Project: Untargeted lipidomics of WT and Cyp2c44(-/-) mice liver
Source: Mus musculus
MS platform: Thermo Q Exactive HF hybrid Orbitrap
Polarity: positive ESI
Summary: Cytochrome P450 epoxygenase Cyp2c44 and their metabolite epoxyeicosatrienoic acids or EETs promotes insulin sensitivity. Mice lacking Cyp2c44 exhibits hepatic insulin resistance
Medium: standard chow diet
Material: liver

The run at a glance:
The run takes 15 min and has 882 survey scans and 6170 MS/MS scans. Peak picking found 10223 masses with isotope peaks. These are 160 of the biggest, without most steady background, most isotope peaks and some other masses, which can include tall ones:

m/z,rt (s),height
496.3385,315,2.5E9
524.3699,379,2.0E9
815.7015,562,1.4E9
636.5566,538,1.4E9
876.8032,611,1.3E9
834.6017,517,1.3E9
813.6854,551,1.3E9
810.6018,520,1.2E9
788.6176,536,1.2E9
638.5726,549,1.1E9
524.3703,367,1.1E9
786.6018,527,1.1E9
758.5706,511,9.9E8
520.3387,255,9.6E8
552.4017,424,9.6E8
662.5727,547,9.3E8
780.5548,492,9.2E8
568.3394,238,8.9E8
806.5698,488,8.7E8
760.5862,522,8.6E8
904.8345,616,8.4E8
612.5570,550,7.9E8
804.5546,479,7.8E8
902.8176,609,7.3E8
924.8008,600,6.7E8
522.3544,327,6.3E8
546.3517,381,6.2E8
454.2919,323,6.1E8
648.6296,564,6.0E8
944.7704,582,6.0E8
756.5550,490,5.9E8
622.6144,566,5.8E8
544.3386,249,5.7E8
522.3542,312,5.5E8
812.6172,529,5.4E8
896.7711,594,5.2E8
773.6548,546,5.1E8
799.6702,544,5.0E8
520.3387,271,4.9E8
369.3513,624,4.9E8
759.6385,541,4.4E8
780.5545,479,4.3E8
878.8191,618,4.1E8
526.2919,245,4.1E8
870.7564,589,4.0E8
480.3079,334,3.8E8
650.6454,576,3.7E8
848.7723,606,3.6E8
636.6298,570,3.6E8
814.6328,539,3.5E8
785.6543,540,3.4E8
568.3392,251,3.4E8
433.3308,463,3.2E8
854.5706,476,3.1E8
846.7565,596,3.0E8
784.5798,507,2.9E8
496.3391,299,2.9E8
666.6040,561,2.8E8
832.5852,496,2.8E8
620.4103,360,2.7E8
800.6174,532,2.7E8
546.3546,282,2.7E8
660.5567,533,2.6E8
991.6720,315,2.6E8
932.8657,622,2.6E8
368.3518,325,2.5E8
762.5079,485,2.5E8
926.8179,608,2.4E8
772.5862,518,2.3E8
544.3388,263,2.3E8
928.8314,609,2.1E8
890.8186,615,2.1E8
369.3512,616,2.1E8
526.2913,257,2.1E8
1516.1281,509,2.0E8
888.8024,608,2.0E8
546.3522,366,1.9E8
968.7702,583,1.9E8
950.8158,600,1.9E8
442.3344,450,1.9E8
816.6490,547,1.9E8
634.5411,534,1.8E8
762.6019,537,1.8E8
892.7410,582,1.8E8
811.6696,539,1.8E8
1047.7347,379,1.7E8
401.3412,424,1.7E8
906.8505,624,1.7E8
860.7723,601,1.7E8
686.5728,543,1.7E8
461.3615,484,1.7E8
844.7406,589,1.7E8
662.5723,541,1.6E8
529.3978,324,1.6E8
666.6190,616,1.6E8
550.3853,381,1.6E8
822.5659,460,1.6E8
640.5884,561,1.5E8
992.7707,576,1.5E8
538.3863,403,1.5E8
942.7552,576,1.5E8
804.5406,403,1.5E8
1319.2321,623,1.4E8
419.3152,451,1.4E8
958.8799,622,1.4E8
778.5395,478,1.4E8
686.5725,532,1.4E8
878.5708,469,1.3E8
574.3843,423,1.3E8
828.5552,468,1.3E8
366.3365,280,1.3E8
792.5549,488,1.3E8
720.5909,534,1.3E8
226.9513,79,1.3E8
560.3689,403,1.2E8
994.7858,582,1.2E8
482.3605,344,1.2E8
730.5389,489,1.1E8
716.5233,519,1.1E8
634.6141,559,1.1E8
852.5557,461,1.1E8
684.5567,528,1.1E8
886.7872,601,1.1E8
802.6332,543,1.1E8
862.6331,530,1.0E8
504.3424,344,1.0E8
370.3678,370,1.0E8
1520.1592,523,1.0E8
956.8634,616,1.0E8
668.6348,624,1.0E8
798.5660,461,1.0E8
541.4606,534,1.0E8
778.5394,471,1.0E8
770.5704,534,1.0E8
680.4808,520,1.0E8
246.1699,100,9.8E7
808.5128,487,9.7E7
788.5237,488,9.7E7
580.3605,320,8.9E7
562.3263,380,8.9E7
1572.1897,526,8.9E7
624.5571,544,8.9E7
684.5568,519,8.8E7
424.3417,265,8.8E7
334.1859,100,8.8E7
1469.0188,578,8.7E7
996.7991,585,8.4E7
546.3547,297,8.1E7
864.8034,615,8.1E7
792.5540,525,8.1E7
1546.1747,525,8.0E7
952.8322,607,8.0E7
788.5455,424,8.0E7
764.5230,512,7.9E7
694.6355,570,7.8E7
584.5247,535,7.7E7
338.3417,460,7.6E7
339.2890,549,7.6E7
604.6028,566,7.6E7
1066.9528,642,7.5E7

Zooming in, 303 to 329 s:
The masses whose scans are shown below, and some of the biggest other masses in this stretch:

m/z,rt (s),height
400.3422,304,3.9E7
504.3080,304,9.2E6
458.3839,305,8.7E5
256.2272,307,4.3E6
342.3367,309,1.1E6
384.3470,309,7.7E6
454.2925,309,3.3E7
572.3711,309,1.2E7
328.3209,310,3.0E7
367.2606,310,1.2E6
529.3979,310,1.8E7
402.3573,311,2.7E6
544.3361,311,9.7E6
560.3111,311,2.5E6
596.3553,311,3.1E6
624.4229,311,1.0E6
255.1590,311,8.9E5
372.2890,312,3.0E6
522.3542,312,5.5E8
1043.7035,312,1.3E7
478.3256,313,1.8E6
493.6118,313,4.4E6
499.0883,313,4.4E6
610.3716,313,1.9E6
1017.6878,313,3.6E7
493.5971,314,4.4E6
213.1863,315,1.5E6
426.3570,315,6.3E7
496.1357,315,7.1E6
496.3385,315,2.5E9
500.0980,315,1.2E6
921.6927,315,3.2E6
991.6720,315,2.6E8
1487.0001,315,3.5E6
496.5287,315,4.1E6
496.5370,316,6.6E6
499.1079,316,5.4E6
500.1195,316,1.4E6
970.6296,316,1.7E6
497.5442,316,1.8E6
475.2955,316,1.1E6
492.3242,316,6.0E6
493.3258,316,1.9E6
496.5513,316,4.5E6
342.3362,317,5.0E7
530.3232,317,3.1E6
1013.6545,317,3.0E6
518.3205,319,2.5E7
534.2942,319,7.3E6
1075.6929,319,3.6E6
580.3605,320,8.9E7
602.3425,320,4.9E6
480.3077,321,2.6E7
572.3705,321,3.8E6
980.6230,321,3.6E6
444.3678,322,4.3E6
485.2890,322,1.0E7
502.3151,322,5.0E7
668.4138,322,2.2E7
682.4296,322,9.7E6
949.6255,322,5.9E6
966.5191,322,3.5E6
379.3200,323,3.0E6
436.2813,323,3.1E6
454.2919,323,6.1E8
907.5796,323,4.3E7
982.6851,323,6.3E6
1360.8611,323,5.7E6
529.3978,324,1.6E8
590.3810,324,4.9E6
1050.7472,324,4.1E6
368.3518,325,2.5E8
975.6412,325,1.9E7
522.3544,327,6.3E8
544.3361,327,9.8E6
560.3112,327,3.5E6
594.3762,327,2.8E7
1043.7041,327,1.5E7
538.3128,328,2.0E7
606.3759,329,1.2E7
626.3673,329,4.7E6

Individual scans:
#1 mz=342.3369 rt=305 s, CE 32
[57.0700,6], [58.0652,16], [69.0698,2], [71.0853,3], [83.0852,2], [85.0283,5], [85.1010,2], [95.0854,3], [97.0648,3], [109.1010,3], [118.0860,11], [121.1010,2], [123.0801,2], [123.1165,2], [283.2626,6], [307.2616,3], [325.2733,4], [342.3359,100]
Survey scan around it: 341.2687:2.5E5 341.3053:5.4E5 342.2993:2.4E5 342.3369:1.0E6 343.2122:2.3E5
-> C21H44NO2+; most likely C21H44NO2 as [M]+. No structure assigned. (p = 0.76).
Fragment ions:
342.3359: precursor
283.2626: C18H35O2+ loss of C3H9N
118.0860: C5H12NO2+
109.1010: C8H13+
97.0648: C6H9O+
95.0854: C7H11+
85.1010: C6H13+
85.0283: C4H5O2+
83.0852: C6H11+
71.0853: C5H11+
69.0698: C5H9+
58.0652: C3H8N+
57.0700: C4H9+

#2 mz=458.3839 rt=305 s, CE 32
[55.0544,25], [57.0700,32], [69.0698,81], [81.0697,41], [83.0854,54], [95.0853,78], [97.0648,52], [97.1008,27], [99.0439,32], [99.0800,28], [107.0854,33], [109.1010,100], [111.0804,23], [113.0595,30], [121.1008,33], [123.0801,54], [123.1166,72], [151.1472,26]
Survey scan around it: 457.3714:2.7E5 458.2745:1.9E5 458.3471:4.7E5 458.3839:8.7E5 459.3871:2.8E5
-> C26H52NO5+; most likely C26H48O5 as [M+NH4]+. No structure assigned. (p = 0.82) The spectrum may be mixed.
Fragment ions:
151.1472: C11H19+
113.0595: C6H9O2+
111.0804: C7H11O+
109.1010: C8H13+
107.0854: C8H11+
99.0800: C6H11O+
99.0439: C5H7O2+
97.1008: C7H13+
97.0648: C6H9O+
95.0853: C7H11+
83.0854: C6H11+
81.0697: C6H9+
69.0698: C5H9+
57.0700: C4H9+
55.0544: C4H7+

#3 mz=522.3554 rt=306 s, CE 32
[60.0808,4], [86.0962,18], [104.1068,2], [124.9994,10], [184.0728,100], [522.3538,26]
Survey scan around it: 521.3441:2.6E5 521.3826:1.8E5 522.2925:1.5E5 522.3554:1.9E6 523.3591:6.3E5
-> LPC 18:1, C26H52NO7P, [M+H]+; lysophosphatidylcholine by its class-specific fragments.
Fragment ions:
522.3538: precursor
184.0728: C5H15NO4P+
124.9994: C2H6O4P+
86.0962: C5H12N+
60.0808: C3H10N+

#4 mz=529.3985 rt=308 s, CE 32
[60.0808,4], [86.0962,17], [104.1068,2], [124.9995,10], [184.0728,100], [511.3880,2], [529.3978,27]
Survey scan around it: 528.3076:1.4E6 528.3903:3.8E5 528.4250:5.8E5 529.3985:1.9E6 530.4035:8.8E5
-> Ranked ion formulas (unconfirmed): C25H58N2O7P+ 0.54; C30H54N2NaO4+ 0.09. If C25H58N2O7P+: assigned ions: 184.0728 C5H15NO4P+, 124.9995 C2H6O4P+, 86.0962 C5H12N+.

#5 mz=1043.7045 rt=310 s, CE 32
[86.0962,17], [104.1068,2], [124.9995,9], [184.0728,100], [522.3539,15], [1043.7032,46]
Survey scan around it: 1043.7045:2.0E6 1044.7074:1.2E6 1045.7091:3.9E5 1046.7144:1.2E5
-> Appears at about the same time as scan 3, and the two masses fit one molecule, C26H52NO7P, as [M+H]+ there and [2M+H]+ here. Probably LPC 18:1, C26H52NO7P, as [2M+H]+. Another ion of the same compound would help confirm this. (p = 0.80).
Fragment ions:
1043.7032: precursor
184.0728: C5H15NO4P+
124.9995: C2H6O4P+
86.0962: C5H12N+

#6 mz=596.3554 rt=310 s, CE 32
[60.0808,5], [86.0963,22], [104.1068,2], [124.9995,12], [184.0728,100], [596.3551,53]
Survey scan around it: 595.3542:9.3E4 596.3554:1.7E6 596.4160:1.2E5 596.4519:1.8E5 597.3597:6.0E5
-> Probably PC 20:1;O2, C28H54NO10P, as [M+H]+. (p = 0.78).
Fragment ions:
596.3551: precursor
184.0728: C5H15NO4P+
124.9995: C2H6O4P+
86.0963: C5H12N+
60.0808: C3H10N+

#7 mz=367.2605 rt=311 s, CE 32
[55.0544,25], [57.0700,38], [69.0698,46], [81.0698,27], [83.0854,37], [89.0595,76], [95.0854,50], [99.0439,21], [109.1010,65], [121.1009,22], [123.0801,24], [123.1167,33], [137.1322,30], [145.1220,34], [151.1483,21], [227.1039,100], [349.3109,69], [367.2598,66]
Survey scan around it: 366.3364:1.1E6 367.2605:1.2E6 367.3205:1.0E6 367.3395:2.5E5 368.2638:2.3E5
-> Low-mass fragments fit 151.1483 C11H19+, 137.1322 C10H17+, 109.1010 C8H13+, 95.0854 C7H11+, 89.0595 C4H9O2+, 83.0854 C6H11+, 81.0698 C6H9+, 69.0698 C5H9+, 57.0700 C4H9+, 55.0544 C4H7+. Commonly read as 89.0595 (polyethylene glycol unit), though other structures fit. The spectrum may be mixed.

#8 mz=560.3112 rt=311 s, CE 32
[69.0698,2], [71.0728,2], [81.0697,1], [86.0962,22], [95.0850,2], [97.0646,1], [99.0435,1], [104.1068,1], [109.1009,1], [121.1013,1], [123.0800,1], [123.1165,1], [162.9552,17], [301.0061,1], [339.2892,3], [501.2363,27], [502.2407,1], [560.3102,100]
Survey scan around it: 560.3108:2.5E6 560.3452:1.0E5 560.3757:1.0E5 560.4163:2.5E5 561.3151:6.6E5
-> Elutes with scan 3, and the two masses fit one molecule, C26H52NO7P, as [M+H]+ there and [M+K]+ here. Probably LPC 18:1, C26H52NO7P, as [M+K]+. Another ion of the same compound would help confirm this. (p = 0.81).
Fragment ions:
560.3102: precursor
501.2363: C23H43KO7P+ loss of C3H9N
339.2892: C21H39O3+
162.9552: C2H5KO4P+
109.1009: C8H13+
104.1068: C5H14NO+
99.0435: C5H7O2+
95.0850: C7H11+
86.0962: C5H12N+
69.0698: C5H9+

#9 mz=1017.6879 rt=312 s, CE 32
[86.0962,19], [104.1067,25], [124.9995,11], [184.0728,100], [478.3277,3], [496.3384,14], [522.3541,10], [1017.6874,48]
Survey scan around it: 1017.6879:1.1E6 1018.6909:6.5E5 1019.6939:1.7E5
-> Low-mass fragments fit 104.1067 C5H14NO+, 86.0962 C5H12N+. Commonly read as 104.1067 (choline), though other structures fit.

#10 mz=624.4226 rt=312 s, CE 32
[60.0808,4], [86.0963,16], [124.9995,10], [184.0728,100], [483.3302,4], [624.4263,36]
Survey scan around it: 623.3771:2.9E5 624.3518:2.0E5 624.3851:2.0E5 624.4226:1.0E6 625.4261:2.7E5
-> Ranked ion formulas (unconfirmed): C31H63NO9P+ 0.64. The first would be C31H62NO9P as [M+H]+. If C31H63NO9P+: assigned product ions: 184.0728 C5H15NO4P+, 124.9995 C2H6O4P+, 86.0963 C5H12N+.

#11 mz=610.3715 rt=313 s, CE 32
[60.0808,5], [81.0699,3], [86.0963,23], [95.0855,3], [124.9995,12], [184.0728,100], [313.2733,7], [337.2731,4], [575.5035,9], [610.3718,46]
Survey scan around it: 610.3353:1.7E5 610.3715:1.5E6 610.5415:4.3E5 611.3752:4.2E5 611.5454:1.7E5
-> A weak lead: PC 21:1;O2, C29H56NO10P, [M+H]+. (p = 0.95).
Fragment ions:
610.3718: precursor
313.2733: C19H37O3+
184.0728: C5H15NO4P+
124.9995: C2H6O4P+
86.0963: C5H12N+
60.0808: C3H10N+

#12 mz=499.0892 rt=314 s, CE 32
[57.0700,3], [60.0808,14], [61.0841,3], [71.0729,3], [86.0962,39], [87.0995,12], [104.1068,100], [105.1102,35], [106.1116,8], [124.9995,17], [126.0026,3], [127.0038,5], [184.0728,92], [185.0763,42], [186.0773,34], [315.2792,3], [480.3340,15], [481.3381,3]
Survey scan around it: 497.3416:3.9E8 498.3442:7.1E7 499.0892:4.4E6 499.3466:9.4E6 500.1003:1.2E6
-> Low-mass fragments fit 104.1068 C5H14NO+, 86.0962 C5H12N+, 60.0808 C3H10N+. Commonly read as 104.1068 (choline), though other structures fit. The spectrum may be mixed.

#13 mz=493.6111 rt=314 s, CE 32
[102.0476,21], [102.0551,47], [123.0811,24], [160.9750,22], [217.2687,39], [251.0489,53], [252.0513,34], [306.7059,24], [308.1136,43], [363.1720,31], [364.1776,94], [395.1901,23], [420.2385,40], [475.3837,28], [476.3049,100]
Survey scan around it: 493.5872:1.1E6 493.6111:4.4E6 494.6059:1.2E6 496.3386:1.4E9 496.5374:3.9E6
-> Low-mass fragments fit 102.0551 C4H8NO2+.

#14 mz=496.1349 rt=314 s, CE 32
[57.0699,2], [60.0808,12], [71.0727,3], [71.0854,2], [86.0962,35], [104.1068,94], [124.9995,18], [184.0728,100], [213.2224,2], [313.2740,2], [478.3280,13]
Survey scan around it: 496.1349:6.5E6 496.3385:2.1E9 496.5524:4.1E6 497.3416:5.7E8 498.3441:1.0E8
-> Low-mass fragments fit 104.1068 C5H14NO+, 86.0962 C5H12N+, 60.0808 C3H10N+. Commonly read as 104.1068 (choline), though other structures fit. Ranked ion formulas (unconfirmed): C22H27NO10P+ 0.12. The spectrum may be mixed.

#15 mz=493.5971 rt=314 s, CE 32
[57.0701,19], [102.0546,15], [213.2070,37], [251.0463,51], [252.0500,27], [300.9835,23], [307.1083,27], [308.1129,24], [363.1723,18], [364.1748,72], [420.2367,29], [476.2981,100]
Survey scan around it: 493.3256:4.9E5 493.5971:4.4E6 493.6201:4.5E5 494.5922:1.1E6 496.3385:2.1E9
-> Low-mass fragments fit 102.0546 C4H8NO2+, 57.0701 C4H9+.

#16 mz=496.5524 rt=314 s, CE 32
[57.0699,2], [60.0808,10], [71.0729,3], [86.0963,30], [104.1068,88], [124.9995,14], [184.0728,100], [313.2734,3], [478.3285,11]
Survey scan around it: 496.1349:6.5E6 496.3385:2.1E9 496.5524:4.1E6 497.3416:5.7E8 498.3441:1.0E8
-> Low-mass fragments fit 104.1068 C5H14NO+, 86.0963 C5H12N+, 60.0808 C3H10N+. Commonly read as 104.1068 (choline), though other structures fit. The spectrum may be mixed.

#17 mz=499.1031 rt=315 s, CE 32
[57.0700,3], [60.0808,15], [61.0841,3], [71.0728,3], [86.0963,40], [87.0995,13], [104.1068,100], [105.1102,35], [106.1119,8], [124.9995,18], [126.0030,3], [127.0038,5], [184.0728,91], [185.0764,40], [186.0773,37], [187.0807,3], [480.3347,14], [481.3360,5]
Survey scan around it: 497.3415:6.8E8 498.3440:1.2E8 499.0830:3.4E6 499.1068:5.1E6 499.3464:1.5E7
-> Low-mass fragments fit 104.1068 C5H14NO+, 86.0963 C5H12N+, 60.0808 C3H10N+. Commonly read as 104.1068 (choline), though other structures fit. The spectrum may be mixed.

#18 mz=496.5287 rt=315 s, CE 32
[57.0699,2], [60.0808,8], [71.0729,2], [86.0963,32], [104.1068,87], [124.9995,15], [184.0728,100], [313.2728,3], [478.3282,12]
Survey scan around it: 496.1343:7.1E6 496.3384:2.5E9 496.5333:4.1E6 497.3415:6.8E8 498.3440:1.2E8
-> Low-mass fragments fit 104.1068 C5H14NO+, 86.0963 C5H12N+, 60.0808 C3H10N+. Commonly read as 104.1068 (choline), though other structures fit. The spectrum may be mixed.

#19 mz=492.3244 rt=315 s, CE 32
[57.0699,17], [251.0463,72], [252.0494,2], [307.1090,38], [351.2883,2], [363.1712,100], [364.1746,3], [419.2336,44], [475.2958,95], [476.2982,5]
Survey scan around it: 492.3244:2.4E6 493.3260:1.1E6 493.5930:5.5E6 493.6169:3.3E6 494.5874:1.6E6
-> Likely bis(2,4-ditert-butylphenyl) hydrogen phosphate, CC(C)(C)c1ccc(OP(=O)(O)Oc2ccc(C(C)(C)C)cc2C(C)(C)C)c(C(C)(C)C)c1 (C28H43O4P, [M+NH4]+). (p = 0.72). Likely class: Organic phosphoric acids and derivatives.
Fragment ions:
475.2958: C28H44O4P+ loss of NH3
419.2336: C24H36O4P+ loss of C4H11N
363.1712: C20H28O4P+
307.1090: C16H20O4P+
251.0463: C12H12O4P+
57.0699: C4H9+ from *C(C)(C)C
Chance of each structure for C28H43O4P [M+NH4]+:
bis(2,4-ditert-butylphenyl) hydrogen phosphate, CC(C)(C)c1ccc(OP(=O)(O)Oc2ccc(C(C)(C)C)cc2C(C)(C)C)c(C(C)(C)C)c1 (0.72)
not listed (0.28)

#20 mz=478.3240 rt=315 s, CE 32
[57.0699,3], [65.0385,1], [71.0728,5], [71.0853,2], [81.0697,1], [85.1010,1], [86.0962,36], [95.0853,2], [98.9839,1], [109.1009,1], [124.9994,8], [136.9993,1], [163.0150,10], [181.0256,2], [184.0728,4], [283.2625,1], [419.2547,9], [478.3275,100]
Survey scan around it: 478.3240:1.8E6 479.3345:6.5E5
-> Low-mass fragments fit 86.0962 C5H12N+, 71.0853 C5H11+, 57.0699 C4H9+.

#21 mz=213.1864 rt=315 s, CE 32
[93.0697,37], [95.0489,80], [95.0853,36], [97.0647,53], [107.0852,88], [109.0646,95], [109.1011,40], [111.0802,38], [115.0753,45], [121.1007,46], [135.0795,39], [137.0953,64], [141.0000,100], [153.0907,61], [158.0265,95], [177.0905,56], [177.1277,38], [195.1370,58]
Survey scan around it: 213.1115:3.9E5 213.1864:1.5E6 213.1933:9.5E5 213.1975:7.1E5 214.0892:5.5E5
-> C13H25O2+; most likely C13H24O2 as [M+H]+. No structure assigned. (p = 0.94) The spectrum may be mixed.
Fragment ions:
115.0753: C6H11O2+ loss of C7H14
111.0802: C7H11O+
109.1011: C8H13+
109.0646: C7H9O+
107.0852: C8H11+
97.0647: C6H9O+
95.0853: C7H11+
95.0489: C6H7O+
93.0697: C7H9+

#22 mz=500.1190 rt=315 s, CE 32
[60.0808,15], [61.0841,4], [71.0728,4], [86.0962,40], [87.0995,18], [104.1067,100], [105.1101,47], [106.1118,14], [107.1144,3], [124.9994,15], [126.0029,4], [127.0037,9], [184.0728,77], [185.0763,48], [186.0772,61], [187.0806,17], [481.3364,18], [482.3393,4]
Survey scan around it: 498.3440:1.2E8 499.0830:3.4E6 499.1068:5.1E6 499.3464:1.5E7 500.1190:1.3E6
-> Low-mass fragments fit 104.1067 C5H14NO+, 86.0962 C5H12N+, 60.0808 C3H10N+. Commonly read as 104.1067 (choline), though other structures fit. The spectrum may be mixed.

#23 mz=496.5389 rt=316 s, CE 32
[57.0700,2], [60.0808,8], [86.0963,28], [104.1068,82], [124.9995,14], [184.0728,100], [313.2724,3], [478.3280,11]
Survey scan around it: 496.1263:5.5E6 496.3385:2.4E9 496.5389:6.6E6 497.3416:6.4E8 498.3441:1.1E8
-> Low-mass fragments fit 104.1068 C5H14NO+, 86.0963 C5H12N+, 60.0808 C3H10N+. Commonly read as 104.1068 (choline), though other structures fit. The spectrum may be mixed.

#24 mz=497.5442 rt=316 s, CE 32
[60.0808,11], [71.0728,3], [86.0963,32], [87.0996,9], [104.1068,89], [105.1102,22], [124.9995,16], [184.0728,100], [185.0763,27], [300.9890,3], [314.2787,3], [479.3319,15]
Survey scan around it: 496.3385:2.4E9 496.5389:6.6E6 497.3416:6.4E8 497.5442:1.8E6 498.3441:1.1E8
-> Low-mass fragments fit 104.1068 C5H14NO+, 86.0963 C5H12N+, 60.0808 C3H10N+. Commonly read as 104.1068 (choline), though other structures fit. The spectrum may be mixed.

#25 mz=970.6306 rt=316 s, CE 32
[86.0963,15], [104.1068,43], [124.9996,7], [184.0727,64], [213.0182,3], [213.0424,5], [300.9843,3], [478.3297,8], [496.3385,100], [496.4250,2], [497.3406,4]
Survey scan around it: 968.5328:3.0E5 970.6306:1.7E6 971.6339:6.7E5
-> Low-mass fragments fit 104.1068 C5H14NO+, 86.0963 C5H12N+. Commonly read as 104.1068 (choline), though other structures fit.

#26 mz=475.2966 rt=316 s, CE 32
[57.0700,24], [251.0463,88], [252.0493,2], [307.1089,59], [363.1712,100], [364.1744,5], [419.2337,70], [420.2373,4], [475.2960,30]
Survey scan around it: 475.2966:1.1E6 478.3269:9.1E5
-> Appears at about the same time as scan 19, whose fragments include this mass, so it may be a piece broken off in the ion source. Without that clue: [M+H]+ of C28H43O4P; best candidate, uncertain: bis(2,4-ditert-butylphenyl) hydrogen phosphate, CC(C)(C)c1ccc(OP(=O)(O)Oc2ccc(C(C)(C)C)cc2C(C)(C)C)c(C(C)(C)C)c1. (p = 0.58).
Fragment ions:
475.2960: precursor
419.2337: C24H36O4P+ loss of C4H8
363.1712: C20H28O4P+
307.1089: C16H20O4P+
251.0463: C12H12O4P+
57.0700: C4H9+
Chance of each structure for C28H43O4P [M+H]+:
bis(2,4-ditert-butylphenyl) hydrogen phosphate, CC(C)(C)c1ccc(OP(=O)(O)Oc2ccc(C(C)(C)C)cc2C(C)(C)C)c(C(C)(C)C)c1 (0.58)
not listed (0.42)

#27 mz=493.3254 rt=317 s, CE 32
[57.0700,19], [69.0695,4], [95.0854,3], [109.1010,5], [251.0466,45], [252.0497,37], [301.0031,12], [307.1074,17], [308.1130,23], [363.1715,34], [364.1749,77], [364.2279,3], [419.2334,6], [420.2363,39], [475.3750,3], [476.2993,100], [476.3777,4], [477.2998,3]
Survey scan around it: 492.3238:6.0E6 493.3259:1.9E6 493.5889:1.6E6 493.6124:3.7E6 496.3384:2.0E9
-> Ion formula probably C28H47NO4P+. What was isolated is the M+1 isotope of that ion. The spectrum may be mixed.

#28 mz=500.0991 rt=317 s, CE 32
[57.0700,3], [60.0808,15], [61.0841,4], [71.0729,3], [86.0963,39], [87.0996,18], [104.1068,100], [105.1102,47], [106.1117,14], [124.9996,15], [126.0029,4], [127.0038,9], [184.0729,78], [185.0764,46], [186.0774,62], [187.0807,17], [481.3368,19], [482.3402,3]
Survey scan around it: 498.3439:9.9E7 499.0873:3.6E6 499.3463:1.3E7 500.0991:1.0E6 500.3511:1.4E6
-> Low-mass fragments fit 104.1068 C5H14NO+, 86.0963 C5H12N+, 60.0808 C3H10N+. Commonly read as 104.1068 (choline), though other structures fit. The spectrum may be mixed.

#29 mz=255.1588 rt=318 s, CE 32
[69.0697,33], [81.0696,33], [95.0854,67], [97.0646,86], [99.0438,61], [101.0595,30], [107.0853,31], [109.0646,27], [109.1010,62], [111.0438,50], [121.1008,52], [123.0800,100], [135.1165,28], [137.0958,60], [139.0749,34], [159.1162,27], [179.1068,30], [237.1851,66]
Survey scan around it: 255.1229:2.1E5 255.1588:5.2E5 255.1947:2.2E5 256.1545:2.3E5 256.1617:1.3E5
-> Composition C14H23O4+; not identified further. (p = 0.97).
Fragment ions:
179.1068: C11H15O2+ loss of C3H8O2
159.1162: C12H15+
139.0749: C8H11O2+
137.0958: C9H13O+
135.1165: C10H15+
111.0438: C6H7O2+
109.1010: C8H13+
109.0646: C7H9O+
107.0853: C8H11+
101.0595: C5H9O2+
99.0438: C5H7O2+
97.0646: C6H9O+
95.0854: C7H11+
81.0696: C6H9+
69.0697: C5H9+

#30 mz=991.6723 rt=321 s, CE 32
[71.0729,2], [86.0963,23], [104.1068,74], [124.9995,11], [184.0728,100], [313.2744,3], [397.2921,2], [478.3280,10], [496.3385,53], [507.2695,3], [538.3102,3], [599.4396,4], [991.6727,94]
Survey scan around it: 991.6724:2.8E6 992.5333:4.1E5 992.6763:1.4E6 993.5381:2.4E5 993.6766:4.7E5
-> Composition C48H101N2O14P2+; not identified further. (p = 0.98).
Fragment ions:
991.6727: precursor
184.0728: C5H15NO4P+
124.9995: C2H6O4P+
104.1068: C5H14NO+
86.0963: C5H12N+

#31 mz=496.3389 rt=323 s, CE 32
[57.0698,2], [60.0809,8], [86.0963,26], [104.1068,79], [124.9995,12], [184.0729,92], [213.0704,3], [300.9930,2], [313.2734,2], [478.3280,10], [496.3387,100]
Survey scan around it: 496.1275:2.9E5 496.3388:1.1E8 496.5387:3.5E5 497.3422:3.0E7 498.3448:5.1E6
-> Level 3: LPC 16:0 | C24H50NO7P | [M+H]+.
Fragment ions:
496.3387: precursor
478.3280: C24H49NO6P+ loss of H2O
184.0729: C5H15NO4P+
124.9995: C2H6O4P+
104.1068: C5H14NO+
86.0963: C5H12N+
60.0809: C3H10N+

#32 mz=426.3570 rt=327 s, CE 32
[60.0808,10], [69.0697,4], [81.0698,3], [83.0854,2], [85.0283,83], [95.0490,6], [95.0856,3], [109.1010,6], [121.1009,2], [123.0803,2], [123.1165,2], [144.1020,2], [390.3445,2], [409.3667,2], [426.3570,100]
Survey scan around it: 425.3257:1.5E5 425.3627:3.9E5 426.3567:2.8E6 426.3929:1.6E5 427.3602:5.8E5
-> Composition C25H48NO4+; not identified further. (p = 1.00).
Fragment ions:
426.3570: precursor
109.1010: C8H13+
95.0490: C6H7O+
85.0283: C4H5O2+
69.0697: C5H9+
60.0808: C3H10N+

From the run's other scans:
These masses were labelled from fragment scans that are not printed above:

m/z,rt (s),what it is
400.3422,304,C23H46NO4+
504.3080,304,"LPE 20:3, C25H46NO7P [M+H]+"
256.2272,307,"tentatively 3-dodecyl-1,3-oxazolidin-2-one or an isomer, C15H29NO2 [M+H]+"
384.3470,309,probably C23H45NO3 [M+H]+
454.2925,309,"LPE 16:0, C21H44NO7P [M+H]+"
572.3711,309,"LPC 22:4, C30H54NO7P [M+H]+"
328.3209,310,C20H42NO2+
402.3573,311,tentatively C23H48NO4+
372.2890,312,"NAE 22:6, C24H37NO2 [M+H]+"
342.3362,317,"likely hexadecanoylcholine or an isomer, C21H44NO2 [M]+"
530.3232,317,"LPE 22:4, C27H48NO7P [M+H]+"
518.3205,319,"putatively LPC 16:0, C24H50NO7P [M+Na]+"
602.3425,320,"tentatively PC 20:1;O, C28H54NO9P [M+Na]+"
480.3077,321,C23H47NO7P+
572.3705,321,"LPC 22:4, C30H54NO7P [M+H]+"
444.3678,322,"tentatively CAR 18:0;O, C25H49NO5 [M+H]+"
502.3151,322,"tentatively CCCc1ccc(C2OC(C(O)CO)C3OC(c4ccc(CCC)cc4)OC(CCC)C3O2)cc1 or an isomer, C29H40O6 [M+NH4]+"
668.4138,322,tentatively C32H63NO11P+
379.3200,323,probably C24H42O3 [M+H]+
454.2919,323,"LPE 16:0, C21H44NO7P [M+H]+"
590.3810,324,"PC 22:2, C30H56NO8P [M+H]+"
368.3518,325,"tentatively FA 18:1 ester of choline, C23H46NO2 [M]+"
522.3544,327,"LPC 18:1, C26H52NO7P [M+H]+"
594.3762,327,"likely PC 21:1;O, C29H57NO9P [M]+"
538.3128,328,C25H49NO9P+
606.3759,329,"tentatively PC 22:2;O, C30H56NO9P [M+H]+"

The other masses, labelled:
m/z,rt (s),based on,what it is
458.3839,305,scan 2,probably C26H48O5 [M+NH4]+ (the spectrum may be mixed)
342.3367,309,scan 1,probably C21H44NO2 [M]+
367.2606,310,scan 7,unassigned
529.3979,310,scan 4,unassigned
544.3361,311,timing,probably [M+Na]+ of the molecule that gives 522.3542 (LPC 18:1)
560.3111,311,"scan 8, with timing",probably [M+K]+ of the molecule that gives 522.3542 (LPC 18:1)
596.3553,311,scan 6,"likely PC 20:1;O2, C28H54NO10P [M+H]+"
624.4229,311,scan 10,unassigned
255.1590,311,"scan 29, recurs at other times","C14H23O4+ (perhaps background, or a peak's tail)"
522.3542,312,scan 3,"LPC 18:1, C26H52NO7P [M+H]+"
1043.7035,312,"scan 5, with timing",probably [2M+H]+ of the molecule that gives 522.3542 (LPC 18:1)
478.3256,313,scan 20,unassigned
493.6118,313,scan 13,unassigned
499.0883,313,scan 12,unassigned
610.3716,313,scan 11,"tentatively PC 21:1;O2, C29H56NO10P [M+H]+"
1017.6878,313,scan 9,unassigned
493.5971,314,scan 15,unassigned
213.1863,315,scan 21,probably C13H24O2 [M+H]+ (the spectrum may be mixed)
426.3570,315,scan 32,C25H48NO4+
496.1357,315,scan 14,unassigned
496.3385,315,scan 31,"LPC 16:0, C24H50NO7P [M+H]+"
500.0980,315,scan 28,unassigned
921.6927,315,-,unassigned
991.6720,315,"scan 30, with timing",probably [2M+H]+ of the molecule that gives 496.3385 (LPC 16:0)
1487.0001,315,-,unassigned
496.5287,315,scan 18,unassigned
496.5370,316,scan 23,unassigned
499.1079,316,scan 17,unassigned
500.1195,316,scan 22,unassigned
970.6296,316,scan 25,unassigned
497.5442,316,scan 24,unassigned
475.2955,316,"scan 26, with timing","tentatively bis(2,4-ditert-butylphenyl) hydrogen phosphate, C28H43O4P [M+H]+, usually a lab contaminant, though it may just be an in-source fragment of the molecule that gives 492.3242 (C28H43O4P), usually a lab contaminant"
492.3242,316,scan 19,"likely bis(2,4-ditert-butylphenyl) hydrogen phosphate, C28H43O4P [M+NH4]+, usually a lab contaminant"
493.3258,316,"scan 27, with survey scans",probably an isotope peak of 492.3242
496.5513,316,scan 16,unassigned
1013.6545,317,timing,probably [2M+Na]+ of the molecule that gives 518.3205 (putatively LPC 16:0)
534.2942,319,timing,probably [M+K]+ of the molecule that gives 518.3205 (putatively LPC 16:0)
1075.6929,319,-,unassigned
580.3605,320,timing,probably [M+H]+ of the molecule that gives 602.3425 (tentatively PC 20:1;O)
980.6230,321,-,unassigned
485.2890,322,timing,probably [M+H]+ of the molecule that gives 502.3151 (C29H40O6)
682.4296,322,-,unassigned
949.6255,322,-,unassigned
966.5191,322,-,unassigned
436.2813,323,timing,probably [M+H-H2O]+ of the molecule that gives 454.2919 (LPE 16:0)
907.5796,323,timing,probably [2M+H]+ of the molecule that gives 454.2919 (LPE 16:0)
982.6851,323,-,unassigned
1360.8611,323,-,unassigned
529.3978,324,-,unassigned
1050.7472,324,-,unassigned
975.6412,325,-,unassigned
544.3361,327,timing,probably [M+Na]+ of the molecule that gives 522.3544 (LPC 18:1)
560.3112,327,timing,probably [M+K]+ of the molecule that gives 522.3544 (LPC 18:1)
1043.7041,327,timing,probably [2M+H]+ of the molecule that gives 522.3544 (LPC 18:1)
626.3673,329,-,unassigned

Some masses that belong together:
- At 312 s, 4 masses probably come from one molecule, LPC 18:1 (C26H52NO7P): 522.3542 [M+H]+, 544.3361 [M+Na]+, 560.3111 [M+K]+ and 1043.7035 [2M+H]+.
- At 315 s, 2 masses probably come from one molecule, LPC 16:0 (C24H50NO7P): 496.3385 [M+H]+ and 991.6720 [2M+H]+.
- At 319 s, 3 masses probably come from one molecule, putatively LPC 16:0 (C24H50NO7P): 518.3205 [M+Na]+, 534.2942 [M+K]+ and 1013.6545 [2M+Na]+.
- At 320 s, 2 masses probably come from one molecule, tentatively PC 20:1;O (C28H54NO9P): 602.3425 [M+Na]+ and 580.3605 [M+H]+.
- At 322 s, 2 masses probably come from one molecule, tentatively CCCc1ccc(C2OC(C(O)CO)C3OC(c4ccc(CCC)cc4)OC(CCC)C3O2)cc1 or an isomer (C29H40O6): 502.3151 [M+NH4]+ and 485.2890 [M+H]+.
- At 323 s, 3 masses probably come from one molecule, LPE 16:0 (C21H44NO7P): 454.2919 [M+H]+, 436.2813 [M+H-H2O]+ and 907.5796 [2M+H]+.
- At 327 s, 4 masses probably come from one molecule, LPC 18:1 (C26H52NO7P): 522.3544 [M+H]+, 544.3361 [M+Na]+, 560.3112 [M+K]+ and 1043.7041 [2M+H]+.